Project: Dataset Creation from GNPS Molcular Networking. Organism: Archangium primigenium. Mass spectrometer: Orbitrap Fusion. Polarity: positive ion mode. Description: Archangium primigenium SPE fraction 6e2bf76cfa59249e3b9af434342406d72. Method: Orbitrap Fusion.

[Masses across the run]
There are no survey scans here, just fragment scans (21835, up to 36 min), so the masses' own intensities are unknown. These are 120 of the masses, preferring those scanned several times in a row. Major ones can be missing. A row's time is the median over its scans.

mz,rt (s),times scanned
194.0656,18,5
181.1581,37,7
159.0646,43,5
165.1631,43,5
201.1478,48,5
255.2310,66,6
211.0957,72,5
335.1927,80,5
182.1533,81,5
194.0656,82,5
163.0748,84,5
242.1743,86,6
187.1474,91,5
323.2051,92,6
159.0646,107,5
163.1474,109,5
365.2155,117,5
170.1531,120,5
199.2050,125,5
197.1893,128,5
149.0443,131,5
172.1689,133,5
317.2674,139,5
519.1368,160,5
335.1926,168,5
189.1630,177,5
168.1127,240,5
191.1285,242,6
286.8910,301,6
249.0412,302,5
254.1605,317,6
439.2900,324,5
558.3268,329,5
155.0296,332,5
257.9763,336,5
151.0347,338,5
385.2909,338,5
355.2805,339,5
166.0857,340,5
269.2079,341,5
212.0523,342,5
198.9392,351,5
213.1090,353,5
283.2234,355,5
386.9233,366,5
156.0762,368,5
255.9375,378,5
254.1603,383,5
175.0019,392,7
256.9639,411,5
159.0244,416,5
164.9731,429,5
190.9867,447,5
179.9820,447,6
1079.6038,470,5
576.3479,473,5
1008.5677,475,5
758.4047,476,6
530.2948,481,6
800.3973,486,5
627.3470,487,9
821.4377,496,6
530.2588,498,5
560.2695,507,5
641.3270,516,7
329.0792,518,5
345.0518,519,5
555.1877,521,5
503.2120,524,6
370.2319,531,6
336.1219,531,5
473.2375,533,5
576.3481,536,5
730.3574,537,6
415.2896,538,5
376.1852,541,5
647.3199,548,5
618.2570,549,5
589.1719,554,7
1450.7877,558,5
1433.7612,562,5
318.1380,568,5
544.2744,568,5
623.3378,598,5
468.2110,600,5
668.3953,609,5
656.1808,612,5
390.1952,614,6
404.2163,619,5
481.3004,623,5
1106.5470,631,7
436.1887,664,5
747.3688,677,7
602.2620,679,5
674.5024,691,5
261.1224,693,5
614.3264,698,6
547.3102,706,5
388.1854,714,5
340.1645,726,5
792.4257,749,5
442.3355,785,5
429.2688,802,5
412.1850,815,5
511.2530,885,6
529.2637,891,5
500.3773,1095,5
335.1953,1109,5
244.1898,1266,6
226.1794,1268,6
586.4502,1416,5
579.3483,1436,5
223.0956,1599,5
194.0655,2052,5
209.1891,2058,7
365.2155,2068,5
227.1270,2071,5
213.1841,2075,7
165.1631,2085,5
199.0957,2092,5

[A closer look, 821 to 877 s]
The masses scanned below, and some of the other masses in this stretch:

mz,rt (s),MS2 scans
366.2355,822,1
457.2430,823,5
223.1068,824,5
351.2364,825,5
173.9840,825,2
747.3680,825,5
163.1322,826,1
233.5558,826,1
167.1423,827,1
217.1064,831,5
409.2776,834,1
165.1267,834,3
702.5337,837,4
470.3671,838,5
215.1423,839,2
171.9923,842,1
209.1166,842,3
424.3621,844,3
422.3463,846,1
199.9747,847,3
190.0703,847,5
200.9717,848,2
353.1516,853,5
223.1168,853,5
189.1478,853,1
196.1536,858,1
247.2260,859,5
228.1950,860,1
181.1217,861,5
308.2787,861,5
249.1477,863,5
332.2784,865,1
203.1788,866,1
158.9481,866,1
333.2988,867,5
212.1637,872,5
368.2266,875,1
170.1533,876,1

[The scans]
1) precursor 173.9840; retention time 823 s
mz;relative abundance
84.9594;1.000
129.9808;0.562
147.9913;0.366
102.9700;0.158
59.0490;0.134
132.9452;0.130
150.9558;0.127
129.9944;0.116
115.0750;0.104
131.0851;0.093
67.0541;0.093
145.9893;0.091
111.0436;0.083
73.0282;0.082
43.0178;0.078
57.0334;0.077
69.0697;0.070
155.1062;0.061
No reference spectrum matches. Formula: undetermined. Losses from the precursor: CO2 to 129.9944. By mass alone: 43.0178 C2H3O+.

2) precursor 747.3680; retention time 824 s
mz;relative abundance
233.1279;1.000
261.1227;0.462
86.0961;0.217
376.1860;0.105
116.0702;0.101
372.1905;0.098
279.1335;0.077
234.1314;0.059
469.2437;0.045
Ion C39H51N6O9+, likely [M+H]+ of C39H50N6O9; structure open. Likely class: Polypeptides.
Fragment ions: m/z 86.0961 C5H12N+; m/z 116.0702 C5H10NO2+; m/z 233.1279 C13H17N2O2+; m/z 261.1227 C14H17N2O3+; m/z 372.1905 C20H26N3O4+; m/z 376.1860 C19H26N3O5+; m/z 469.2437 C25H33N4O5+
Possible structures for C39H50N6O9 [M+H]+ (probability): CC(C)CC(NC(=O)C(Cc1ccccc1)NC(=O)C1CCC(=O)N1)C(=O)N1CCCC1C(=O)NC(Cc1ccc(O)cc1)C(=O)N1CCCC1C(=O)O (in silico): 0.18; not listed: 0.82

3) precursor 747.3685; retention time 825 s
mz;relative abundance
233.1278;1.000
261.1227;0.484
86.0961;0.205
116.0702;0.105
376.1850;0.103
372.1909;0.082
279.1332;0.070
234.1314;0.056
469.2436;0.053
Ion C39H51N6O9+, likely [M+H]+ of C39H50N6O9; structure open.
Fragment ions: m/z 86.0961 C5H12N+; m/z 116.0702 C5H10NO2+; m/z 233.1278 C13H17N2O2+; m/z 261.1227 C14H17N2O3+; m/z 279.1332 C14H19N2O4+; m/z 372.1909 C20H26N3O4+; m/z 376.1850 C19H26N3O5+; m/z 469.2436 C25H33N4O5+

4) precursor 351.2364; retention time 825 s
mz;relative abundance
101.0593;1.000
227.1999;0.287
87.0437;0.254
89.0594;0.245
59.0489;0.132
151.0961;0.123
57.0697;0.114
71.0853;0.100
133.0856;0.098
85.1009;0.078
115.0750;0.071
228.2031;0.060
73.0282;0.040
Ion C17H35O7+, likely [M+H]+ of C17H34O7; structure open.
Fragment ions: m/z 57.0697 C4H9+; m/z 59.0489 C3H7O+; m/z 71.0853 C5H11+; m/z 73.0282 C3H5O2+; m/z 85.1009 C6H13+; m/z 87.0437 C4H7O2+; m/z 89.0594 C4H9O2+; m/z 101.0593 C5H9O2+; m/z 115.0750 C6H11O2+; m/z 133.0856 C6H13O3+; m/z 151.0961 C6H15O4+; m/z 227.1999 C14H27O2+

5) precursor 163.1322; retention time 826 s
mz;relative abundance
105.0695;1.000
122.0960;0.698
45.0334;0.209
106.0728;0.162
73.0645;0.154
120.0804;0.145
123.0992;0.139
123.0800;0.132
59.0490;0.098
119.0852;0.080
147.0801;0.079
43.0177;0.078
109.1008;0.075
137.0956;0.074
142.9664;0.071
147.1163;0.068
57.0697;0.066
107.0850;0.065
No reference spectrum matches. Formula: undetermined. By mass alone: 73.0645 C4H9O+, 59.0490 C3H7O+, 57.0697 C4H9+, 45.0334 C2H5O+.

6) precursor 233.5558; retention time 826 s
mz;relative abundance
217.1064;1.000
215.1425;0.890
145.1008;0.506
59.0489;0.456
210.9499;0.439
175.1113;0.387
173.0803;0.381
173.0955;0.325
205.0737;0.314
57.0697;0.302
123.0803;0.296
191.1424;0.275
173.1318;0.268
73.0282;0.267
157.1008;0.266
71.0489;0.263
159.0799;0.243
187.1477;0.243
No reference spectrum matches. Formula: undetermined.

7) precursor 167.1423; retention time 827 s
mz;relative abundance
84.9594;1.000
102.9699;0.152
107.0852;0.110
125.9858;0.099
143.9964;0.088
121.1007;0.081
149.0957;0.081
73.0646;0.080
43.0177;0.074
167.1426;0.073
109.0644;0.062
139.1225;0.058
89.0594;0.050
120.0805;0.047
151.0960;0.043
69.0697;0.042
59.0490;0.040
Best ion formula, uncertain: C11H19O+. This spectrum alone may not be enough to confirm it. Much of the strong signal is not assigned to this ion.

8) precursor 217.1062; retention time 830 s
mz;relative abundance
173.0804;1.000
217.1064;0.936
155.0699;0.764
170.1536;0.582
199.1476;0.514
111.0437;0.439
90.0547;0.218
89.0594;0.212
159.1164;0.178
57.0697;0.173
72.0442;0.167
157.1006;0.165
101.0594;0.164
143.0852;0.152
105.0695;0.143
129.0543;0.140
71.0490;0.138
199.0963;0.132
[M+H]+ of C10H16O5; a weak lead is Lactone G (AA-DEG), O=C1CCCCC(=O)OCCOCCO1 or something close to it.
Fragment ions: m/z 57.0697 C4H9+; m/z 71.0490 C4H7O+; m/z 89.0594 C4H9O2+; m/z 101.0594 C5H9O2+; m/z 105.0695 C8H9+; m/z 111.0437 C6H7O2+; m/z 129.0543 C6H9O3+ loss of C4H8O2; m/z 155.0699 C8H11O3+ loss of C2H6O2; m/z 173.0804 C8H13O4+ loss of C2H4O; m/z 199.0963 C10H15O4+ loss of H2O; m/z 217.1064 C10H17O5+ precursor
Possible structures for C10H16O5 [M+H]+ (probability): Lactone G (AA-DEG), O=C1CCCCC(=O)OCCOCCO1: 0.25; not listed: 0.75

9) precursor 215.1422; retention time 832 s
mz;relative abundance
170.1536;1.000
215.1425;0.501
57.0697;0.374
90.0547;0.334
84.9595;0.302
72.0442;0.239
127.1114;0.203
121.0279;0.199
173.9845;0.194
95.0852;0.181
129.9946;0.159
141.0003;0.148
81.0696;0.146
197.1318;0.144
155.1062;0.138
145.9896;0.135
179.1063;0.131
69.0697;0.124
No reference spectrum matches. Formula: undetermined. Losses from the precursor: H2O to 197.1318. By mass alone: 127.1114 C8H15O+, 95.0852 C7H11+, 81.0696 C6H9+, 69.0697 C5H9+, 57.0697 C4H9+.

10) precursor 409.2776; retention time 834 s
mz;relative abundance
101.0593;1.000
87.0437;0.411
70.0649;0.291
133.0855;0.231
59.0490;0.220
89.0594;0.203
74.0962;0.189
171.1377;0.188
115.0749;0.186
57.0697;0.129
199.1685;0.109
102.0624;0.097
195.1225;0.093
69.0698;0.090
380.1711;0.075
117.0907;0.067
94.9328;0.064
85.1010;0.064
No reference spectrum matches. Formula: undetermined. By mass alone: 171.1377 C10H19O2+, 133.0855 C6H13O3+, 117.0907 C6H13O2+, 115.0749 C6H11O2+, 101.0593 C5H9O2+, 89.0594 C4H9O2+, 87.0437 C4H7O2+, 85.1010 C6H13+, 74.0962 C4H12N+, 70.0649 C4H8N+, 69.0698 C5H9+, 59.0490 C3H7O+, 57.0697 C4H9+. Commonly read as 133.0855 (polyethylene glycol unit), 89.0594 (polyethylene glycol unit), 70.0649 (proline immonium), though other structures fit.

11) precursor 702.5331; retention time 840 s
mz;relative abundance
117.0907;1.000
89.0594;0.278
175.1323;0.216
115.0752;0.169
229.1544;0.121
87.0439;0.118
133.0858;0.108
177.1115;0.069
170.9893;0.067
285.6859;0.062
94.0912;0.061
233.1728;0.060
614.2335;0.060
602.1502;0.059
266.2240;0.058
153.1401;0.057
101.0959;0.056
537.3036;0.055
Ion C35H76NO12+, likely [M+NH4]+ of C35H72O12; structure open. Likely class: Organooxygen compounds.
Fragment ions: m/z 87.0439 C4H7O2+; m/z 89.0594 C4H9O2+; m/z 101.0959 C6H13O+; m/z 115.0752 C6H11O2+; m/z 117.0907 C6H13O2+; m/z 133.0858 C6H13O3+; m/z 175.1323 C9H19O3+; m/z 177.1115 C8H17O4+

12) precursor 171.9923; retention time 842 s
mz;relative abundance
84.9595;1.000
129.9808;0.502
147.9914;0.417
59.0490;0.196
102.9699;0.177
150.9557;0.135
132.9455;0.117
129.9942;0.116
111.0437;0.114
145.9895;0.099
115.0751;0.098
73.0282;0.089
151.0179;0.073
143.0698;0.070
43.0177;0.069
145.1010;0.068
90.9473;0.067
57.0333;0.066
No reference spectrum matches. Formula: undetermined. Losses from the precursor: C2H2O to 129.9808. By mass alone: 43.0177 C2H3O+.

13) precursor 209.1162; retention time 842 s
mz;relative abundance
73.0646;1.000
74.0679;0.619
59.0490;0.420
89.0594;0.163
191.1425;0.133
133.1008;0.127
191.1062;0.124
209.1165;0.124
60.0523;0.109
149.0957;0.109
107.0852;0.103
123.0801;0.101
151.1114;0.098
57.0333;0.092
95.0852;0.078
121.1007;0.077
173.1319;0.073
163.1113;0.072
Ion C12H17O3+, likely [M+H]+ of C12H16O3; structure open.
Fragment ions: m/z 57.0333 C3H5O+; m/z 59.0490 C3H7O+; m/z 73.0646 C4H9O+; m/z 95.0852 C7H11+; m/z 107.0852 C8H11+; m/z 121.1007 C9H13+ loss of C3H4O3; m/z 123.0801 C8H11O+ loss of C4H6O2; m/z 133.1008 C10H13+ loss of C2H4O3; m/z 149.0957 C10H13O+ loss of C2H4O2; m/z 151.1114 C10H15O+ loss of C2H2O2; m/z 163.1113 C11H15O+ loss of CH2O2; m/z 191.1062 C12H15O2+ loss of H2O; m/z 209.1165 C12H17O3+ precursor

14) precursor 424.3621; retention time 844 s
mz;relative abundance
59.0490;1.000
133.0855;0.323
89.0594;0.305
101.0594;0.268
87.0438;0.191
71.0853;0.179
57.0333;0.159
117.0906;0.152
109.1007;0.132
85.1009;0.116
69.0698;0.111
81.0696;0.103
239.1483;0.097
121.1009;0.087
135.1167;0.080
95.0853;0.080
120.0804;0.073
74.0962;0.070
Ion C22H50NO6+, likely [M+NH4]+ of C22H46O6; structure open. This scan alone may not settle the call.
Fragment ions: m/z 57.0333 C3H5O+; m/z 59.0490 C3H7O+; m/z 69.0698 C5H9+; m/z 71.0853 C5H11+; m/z 81.0696 C6H9+; m/z 85.1009 C6H13+; m/z 87.0438 C4H7O2+; m/z 95.0853 C7H11+; m/z 101.0594 C5H9O2+; m/z 109.1007 C8H13+; m/z 117.0906 C6H13O2+; m/z 121.1009 C9H13+; m/z 135.1167 C10H15+; m/z 239.1483 C10H23O6+

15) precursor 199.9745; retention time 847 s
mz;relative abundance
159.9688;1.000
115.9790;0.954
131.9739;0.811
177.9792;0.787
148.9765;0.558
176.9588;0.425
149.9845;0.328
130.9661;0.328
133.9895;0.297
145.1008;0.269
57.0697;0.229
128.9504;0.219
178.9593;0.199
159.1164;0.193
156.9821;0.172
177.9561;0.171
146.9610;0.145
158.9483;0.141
Reads as inorganic or metal-containing ion.

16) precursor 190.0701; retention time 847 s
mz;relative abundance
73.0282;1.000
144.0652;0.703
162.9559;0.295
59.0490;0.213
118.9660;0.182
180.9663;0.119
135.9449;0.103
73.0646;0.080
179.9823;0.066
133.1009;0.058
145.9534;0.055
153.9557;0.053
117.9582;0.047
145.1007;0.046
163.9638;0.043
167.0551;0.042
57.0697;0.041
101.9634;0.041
Ion C7H12NO5+, likely [M+H]+ of C7H11NO5; structure open.
Fragment ions: m/z 57.0697 C4H9+; m/z 59.0490 C3H7O+; m/z 73.0282 C3H5O2+; m/z 73.0646 C4H9O+; m/z 144.0652 C6H10NO3+ loss of CH2O2

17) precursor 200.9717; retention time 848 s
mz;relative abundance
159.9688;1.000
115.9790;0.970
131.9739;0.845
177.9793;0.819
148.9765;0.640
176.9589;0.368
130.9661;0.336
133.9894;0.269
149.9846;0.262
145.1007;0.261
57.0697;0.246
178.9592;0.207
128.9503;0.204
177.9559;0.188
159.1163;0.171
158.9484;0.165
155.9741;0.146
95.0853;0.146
Reads as inorganic or metal-containing ion.

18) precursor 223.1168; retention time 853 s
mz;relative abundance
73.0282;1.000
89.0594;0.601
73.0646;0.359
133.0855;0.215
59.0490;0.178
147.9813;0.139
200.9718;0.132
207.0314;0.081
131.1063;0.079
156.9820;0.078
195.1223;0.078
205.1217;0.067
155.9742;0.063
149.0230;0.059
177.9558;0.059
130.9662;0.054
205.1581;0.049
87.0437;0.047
Tentatively 2-[2-[2-(2-hydroxyethoxy)ethoxy]ethoxy]ethyl formate, O=COCCOCCOCCOCCO (C9H18O6, [M+H]+).
Fragment ions: m/z 59.0490 C3H7O+; m/z 73.0282 C3H5O2+; m/z 73.0646 C4H9O+; m/z 87.0437 C4H7O2+; m/z 89.0594 C4H9O2+; m/z 131.1063 C7H15O2+ loss of C2H4O4; m/z 133.0855 C6H13O3+ loss of C3H6O3; m/z 195.1223 C8H19O5+ loss of CO
Possible structures for C9H18O6 [M+H]+ (probability): 2-[2-[2-(2-hydroxyethoxy)ethoxy]ethoxy]ethyl formate, O=COCCOCCOCCOCCO: 0.50; not listed: 0.50

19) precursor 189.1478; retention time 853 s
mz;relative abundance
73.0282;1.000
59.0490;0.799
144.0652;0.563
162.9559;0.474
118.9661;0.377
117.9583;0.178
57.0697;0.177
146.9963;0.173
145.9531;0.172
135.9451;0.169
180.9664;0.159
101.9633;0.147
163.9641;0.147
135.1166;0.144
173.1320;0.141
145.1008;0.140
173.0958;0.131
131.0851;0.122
Ion C10H21O3+, likely [M+H]+ of C10H20O3; structure open. Much of the strong signal is not assigned to this ion.

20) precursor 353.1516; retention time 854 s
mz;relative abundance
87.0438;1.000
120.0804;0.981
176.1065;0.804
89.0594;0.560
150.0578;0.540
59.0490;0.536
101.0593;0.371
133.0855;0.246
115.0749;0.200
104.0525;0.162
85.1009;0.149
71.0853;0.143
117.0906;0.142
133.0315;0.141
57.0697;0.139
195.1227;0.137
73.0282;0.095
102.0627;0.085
Ion C17H25N2O4S+, likely [M+H]+ of C17H24N2O4S; structure open. Likely class: Carboxylic acids and derivatives.
Fragment ions: m/z 57.0697 C4H9+; m/z 59.0490 C3H7O+; m/z 71.0853 C5H11+; m/z 73.0282 C3H5O2+; m/z 85.1009 C6H13+; m/z 87.0438 C4H7O2+; m/z 101.0593 C5H9O2+; m/z 104.0525 C4H10NS+; m/z 115.0749 C6H11O2+; m/z 117.0906 C6H13O2+; m/z 120.0804 C8H10N+; m/z 133.0315 C5H9O2S+; m/z 150.0578 C5H12NO2S+; m/z 176.1065 C11H14NO+
Possible structures for C17H24N2O4S [M+H]+ (probability): CCC(=O)NC(Cc1ccccc1)C(=O)NC(CCSC)C(=O)O (in silico): 0.10; not listed: 0.90

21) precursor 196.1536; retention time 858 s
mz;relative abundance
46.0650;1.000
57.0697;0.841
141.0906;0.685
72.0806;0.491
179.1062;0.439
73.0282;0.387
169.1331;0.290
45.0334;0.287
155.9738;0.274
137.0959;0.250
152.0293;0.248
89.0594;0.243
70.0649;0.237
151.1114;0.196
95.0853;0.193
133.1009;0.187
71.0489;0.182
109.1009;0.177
Best ion formula, uncertain: C8H22NO4+. This spectrum alone may not be enough to confirm it.
Fragment ions: m/z 45.0334 C2H5O+; m/z 57.0697 C4H9+; m/z 71.0489 C4H7O+; m/z 73.0282 C3H5O2+; m/z 89.0594 C4H9O2+; m/z 95.0853 C7H11+

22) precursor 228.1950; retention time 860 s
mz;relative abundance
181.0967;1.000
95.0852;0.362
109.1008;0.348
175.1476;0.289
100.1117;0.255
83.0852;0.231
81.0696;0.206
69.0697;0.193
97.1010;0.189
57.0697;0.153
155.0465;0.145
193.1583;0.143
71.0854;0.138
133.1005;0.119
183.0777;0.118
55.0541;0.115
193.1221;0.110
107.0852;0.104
Composition C13H26NO2+; not identified further.
Fragment ions: m/z 55.0541 C4H7+; m/z 57.0697 C4H9+; m/z 69.0697 C5H9+; m/z 71.0854 C5H11+; m/z 81.0696 C6H9+; m/z 83.0852 C6H11+; m/z 95.0852 C7H11+; m/z 97.1010 C7H13+; m/z 107.0852 C8H11+; m/z 109.1008 C8H13+; m/z 133.1005 C10H13+; m/z 175.1476 C13H19+ loss of 2 H2O + NH3; m/z 193.1583 C13H21O+ loss of H2O + NH3

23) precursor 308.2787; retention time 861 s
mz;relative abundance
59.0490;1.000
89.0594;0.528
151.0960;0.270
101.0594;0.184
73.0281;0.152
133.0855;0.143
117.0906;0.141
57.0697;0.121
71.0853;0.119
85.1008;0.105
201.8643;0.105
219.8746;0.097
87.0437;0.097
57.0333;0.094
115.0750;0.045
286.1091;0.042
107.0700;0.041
[M+NH4]+ of C16H34O4; a weak lead is 2-[2-(2-decoxyethoxy)ethoxy]ethanol, CCCCCCCCCCOCCOCCOCCO or something close to it. Likely class: Organooxygen compounds.
Fragment ions: m/z 57.0333 C3H5O+; m/z 57.0697 C4H9+; m/z 59.0490 C3H7O+; m/z 71.0853 C5H11+; m/z 73.0281 C3H5O2+; m/z 85.1008 C6H13+; m/z 87.0437 C4H7O2+; m/z 101.0594 C5H9O2+; m/z 107.0700 C4H11O3+; m/z 115.0750 C6H11O2+; m/z 117.0906 C6H13O2+; m/z 151.0960 C6H15O4+
Possible structures for C16H34O4 [M+NH4]+ (probability): 2-[2-(2-decoxyethoxy)ethoxy]ethanol, CCCCCCCCCCOCCOCCOCCO: 0.14; not listed: 0.86

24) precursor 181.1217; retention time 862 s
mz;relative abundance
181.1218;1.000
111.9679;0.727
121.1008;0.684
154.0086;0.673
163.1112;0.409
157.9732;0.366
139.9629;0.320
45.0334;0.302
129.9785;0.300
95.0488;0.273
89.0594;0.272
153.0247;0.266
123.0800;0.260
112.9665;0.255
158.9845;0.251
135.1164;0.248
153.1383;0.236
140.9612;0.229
Ion C11H17O2+, likely [M+H]+ of C11H16O2; structure open.

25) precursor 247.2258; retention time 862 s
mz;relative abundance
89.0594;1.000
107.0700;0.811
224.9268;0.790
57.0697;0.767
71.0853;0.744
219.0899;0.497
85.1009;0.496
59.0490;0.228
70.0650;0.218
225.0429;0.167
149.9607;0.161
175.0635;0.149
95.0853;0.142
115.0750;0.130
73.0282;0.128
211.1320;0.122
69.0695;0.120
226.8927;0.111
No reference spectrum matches. Formula: undetermined. By mass alone: 107.0700 C4H11O3+, 89.0594 C4H9O2+, 85.1009 C6H13+, 71.0853 C5H11+, 59.0490 C3H7O+, 57.0697 C4H9+. Commonly read as 89.0594 (polyethylene glycol unit), though other structures fit.

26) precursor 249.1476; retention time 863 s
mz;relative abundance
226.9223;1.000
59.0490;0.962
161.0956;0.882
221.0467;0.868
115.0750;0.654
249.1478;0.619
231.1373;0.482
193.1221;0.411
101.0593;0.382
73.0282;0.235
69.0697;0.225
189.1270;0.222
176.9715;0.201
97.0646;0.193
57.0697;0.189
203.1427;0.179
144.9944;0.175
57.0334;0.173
Ion C15H21O3+, likely [M+H]+ of C15H20O3; structure open.
Fragment ions: m/z 57.0334 C3H5O+; m/z 57.0697 C4H9+; m/z 59.0490 C3H7O+; m/z 69.0697 C5H9+; m/z 73.0282 C3H5O2+; m/z 97.0646 C6H9O+; m/z 101.0593 C5H9O2+; m/z 115.0750 C6H11O2+; m/z 161.0956 C11H13O+ loss of C4H8O2; m/z 189.1270 C13H17O+ loss of C2H4O2; m/z 193.1221 C12H17O2+ loss of C3H4O; m/z 203.1427 C14H19O+ loss of CH2O2; m/z 231.1373 C15H19O2+ loss of H2O; m/z 249.1478 C15H21O3+ precursor

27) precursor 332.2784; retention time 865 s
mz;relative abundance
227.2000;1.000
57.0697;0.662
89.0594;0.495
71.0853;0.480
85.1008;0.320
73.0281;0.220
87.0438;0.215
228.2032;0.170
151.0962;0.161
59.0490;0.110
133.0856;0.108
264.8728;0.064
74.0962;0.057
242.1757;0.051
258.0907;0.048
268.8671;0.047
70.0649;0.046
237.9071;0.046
Best ion formula, uncertain: C18H38NO4+.
Fragment ions: m/z 57.0697 C4H9+; m/z 59.0490 C3H7O+; m/z 70.0649 C4H8N+; m/z 71.0853 C5H11+; m/z 73.0281 C3H5O2+; m/z 74.0962 C4H12N+; m/z 85.1008 C6H13+; m/z 87.0438 C4H7O2+; m/z 151.0962 C6H15O4+; m/z 227.2000 C14H27O2+

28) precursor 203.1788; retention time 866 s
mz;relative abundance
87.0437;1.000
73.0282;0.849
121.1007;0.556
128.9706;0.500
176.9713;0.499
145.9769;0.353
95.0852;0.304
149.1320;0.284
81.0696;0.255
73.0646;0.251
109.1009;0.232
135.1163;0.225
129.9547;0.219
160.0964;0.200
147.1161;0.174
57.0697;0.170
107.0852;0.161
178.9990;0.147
Composition C15H23+; not identified further. Much of the strong signal is not assigned to this ion.

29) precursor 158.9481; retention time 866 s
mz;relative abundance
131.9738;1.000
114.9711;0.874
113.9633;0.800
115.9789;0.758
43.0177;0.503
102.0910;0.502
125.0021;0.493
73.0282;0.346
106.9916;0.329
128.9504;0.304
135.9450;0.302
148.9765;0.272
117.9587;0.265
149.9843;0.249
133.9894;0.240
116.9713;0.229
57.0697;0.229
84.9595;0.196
Reads as iron adduct ion (FeC2H3N2O3+).

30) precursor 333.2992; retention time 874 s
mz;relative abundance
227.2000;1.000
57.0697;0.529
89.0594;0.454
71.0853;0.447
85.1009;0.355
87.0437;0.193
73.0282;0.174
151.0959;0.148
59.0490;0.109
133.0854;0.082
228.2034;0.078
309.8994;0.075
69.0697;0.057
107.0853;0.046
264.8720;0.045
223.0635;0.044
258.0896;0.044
Composition C19H41O4+; not identified further. Likely class: Organooxygen compounds.
Fragment ions: m/z 57.0697 C4H9+; m/z 59.0490 C3H7O+; m/z 69.0697 C5H9+; m/z 71.0853 C5H11+; m/z 73.0282 C3H5O2+; m/z 85.1009 C6H13+; m/z 87.0437 C4H7O2+; m/z 107.0853 C8H11+; m/z 151.0959 C6H15O4+

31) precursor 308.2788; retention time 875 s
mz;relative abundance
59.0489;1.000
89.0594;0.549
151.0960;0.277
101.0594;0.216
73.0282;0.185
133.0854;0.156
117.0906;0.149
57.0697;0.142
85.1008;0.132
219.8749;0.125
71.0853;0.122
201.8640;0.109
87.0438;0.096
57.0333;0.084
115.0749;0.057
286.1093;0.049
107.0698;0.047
[M+NH4]+ of C16H34O4; a weak lead is 2-[2-(2-decoxyethoxy)ethoxy]ethanol, CCCCCCCCCCOCCOCCOCCO or something close to it. Likely class: Organooxygen compounds.
Fragment ions: m/z 57.0333 C3H5O+; m/z 57.0697 C4H9+; m/z 59.0489 C3H7O+; m/z 71.0853 C5H11+; m/z 73.0282 C3H5O2+; m/z 85.1008 C6H13+; m/z 87.0438 C4H7O2+; m/z 101.0594 C5H9O2+; m/z 107.0698 C4H11O3+; m/z 115.0749 C6H11O2+; m/z 117.0906 C6H13O2+; m/z 151.0960 C6H15O4+
Possible structures for C16H34O4 [M+NH4]+ (probability): 2-[2-(2-decoxyethoxy)ethoxy]ethanol, CCCCCCCCCCOCCOCCOCCO: 0.14; not listed: 0.86

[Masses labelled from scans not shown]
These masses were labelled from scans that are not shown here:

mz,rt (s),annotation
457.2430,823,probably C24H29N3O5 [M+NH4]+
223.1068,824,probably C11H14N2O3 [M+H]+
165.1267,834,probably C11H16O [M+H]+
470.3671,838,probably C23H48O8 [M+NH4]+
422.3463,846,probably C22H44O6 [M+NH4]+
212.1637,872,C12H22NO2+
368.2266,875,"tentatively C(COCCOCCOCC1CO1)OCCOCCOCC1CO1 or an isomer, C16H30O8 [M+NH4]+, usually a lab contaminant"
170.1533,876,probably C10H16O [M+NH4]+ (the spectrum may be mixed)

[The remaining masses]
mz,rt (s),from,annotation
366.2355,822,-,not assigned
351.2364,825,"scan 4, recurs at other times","probably C17H34O7 [M+H]+ (perhaps background, or a peak's tail)"
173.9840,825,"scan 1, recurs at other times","not assigned (perhaps background, or a peak's tail)"
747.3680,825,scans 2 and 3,probably C39H50N6O9 [M+H]+
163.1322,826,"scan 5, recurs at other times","not assigned (perhaps background, or a peak's tail)"
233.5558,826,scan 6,not assigned
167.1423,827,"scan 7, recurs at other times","tentatively C11H19O+ (the spectrum may be mixed) (perhaps background, or a peak's tail)"
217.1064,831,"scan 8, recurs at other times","tentatively Lactone G (AA-DEG) or an isomer, C10H16O5 [M+H]+, usually a lab contaminant (perhaps background, or a peak's tail)"
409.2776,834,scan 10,not assigned
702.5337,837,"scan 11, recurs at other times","probably C35H72O12 [M+NH4]+ (perhaps background, or a peak's tail)"
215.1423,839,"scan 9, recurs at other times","not assigned (perhaps background, or a peak's tail)"
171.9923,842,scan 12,not assigned
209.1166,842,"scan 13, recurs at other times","probably C12H16O3 [M+H]+ (perhaps background, or a peak's tail)"
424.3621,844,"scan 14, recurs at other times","probably C22H46O6 [M+NH4]+ (perhaps background, or a peak's tail)"
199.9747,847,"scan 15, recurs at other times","probably an inorganic or metal-containing ion (perhaps background, or a peak's tail)"
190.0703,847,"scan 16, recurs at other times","probably C7H11NO5 [M+H]+ (perhaps background, or a peak's tail)"
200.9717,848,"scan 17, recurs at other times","probably an inorganic or metal-containing ion (perhaps background, or a peak's tail)"
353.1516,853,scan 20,probably C17H24N2O4S [M+H]+
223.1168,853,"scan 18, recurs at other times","tentatively 2-[2-[2-(2-hydroxyethoxy)ethoxy]ethoxy]ethyl formate, C9H18O6 [M+H]+, usually a lab contaminant (perhaps background, or a peak's tail)"
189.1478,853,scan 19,probably C10H20O3 [M+H]+ (the spectrum may be mixed)
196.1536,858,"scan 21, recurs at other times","tentatively C8H22NO4+ (perhaps background, or a peak's tail)"
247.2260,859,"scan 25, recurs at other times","not assigned (perhaps background, or a peak's tail)"
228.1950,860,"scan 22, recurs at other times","C13H26NO2+ (perhaps background, or a peak's tail)"
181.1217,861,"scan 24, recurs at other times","probably C11H16O2 [M+H]+ (perhaps background, or a peak's tail)"
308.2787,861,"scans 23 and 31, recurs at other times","tentatively 2-[2-(2-decoxyethoxy)ethoxy]ethanol or an isomer, C16H34O4 [M+NH4]+, usually a lab contaminant (perhaps background, or a peak's tail)"
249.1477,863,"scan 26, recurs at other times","probably C15H20O3 [M+H]+ (perhaps background, or a peak's tail)"
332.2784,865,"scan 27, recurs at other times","tentatively C18H38NO4+ (perhaps background, or a peak's tail)"
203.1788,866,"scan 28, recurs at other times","probably C15H23+ (the spectrum may be mixed) (perhaps background, or a peak's tail)"
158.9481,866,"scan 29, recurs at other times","probably an iron adduct ion (perhaps background, or a peak's tail)"
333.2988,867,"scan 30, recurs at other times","C19H41O4+ (perhaps background, or a peak's tail)"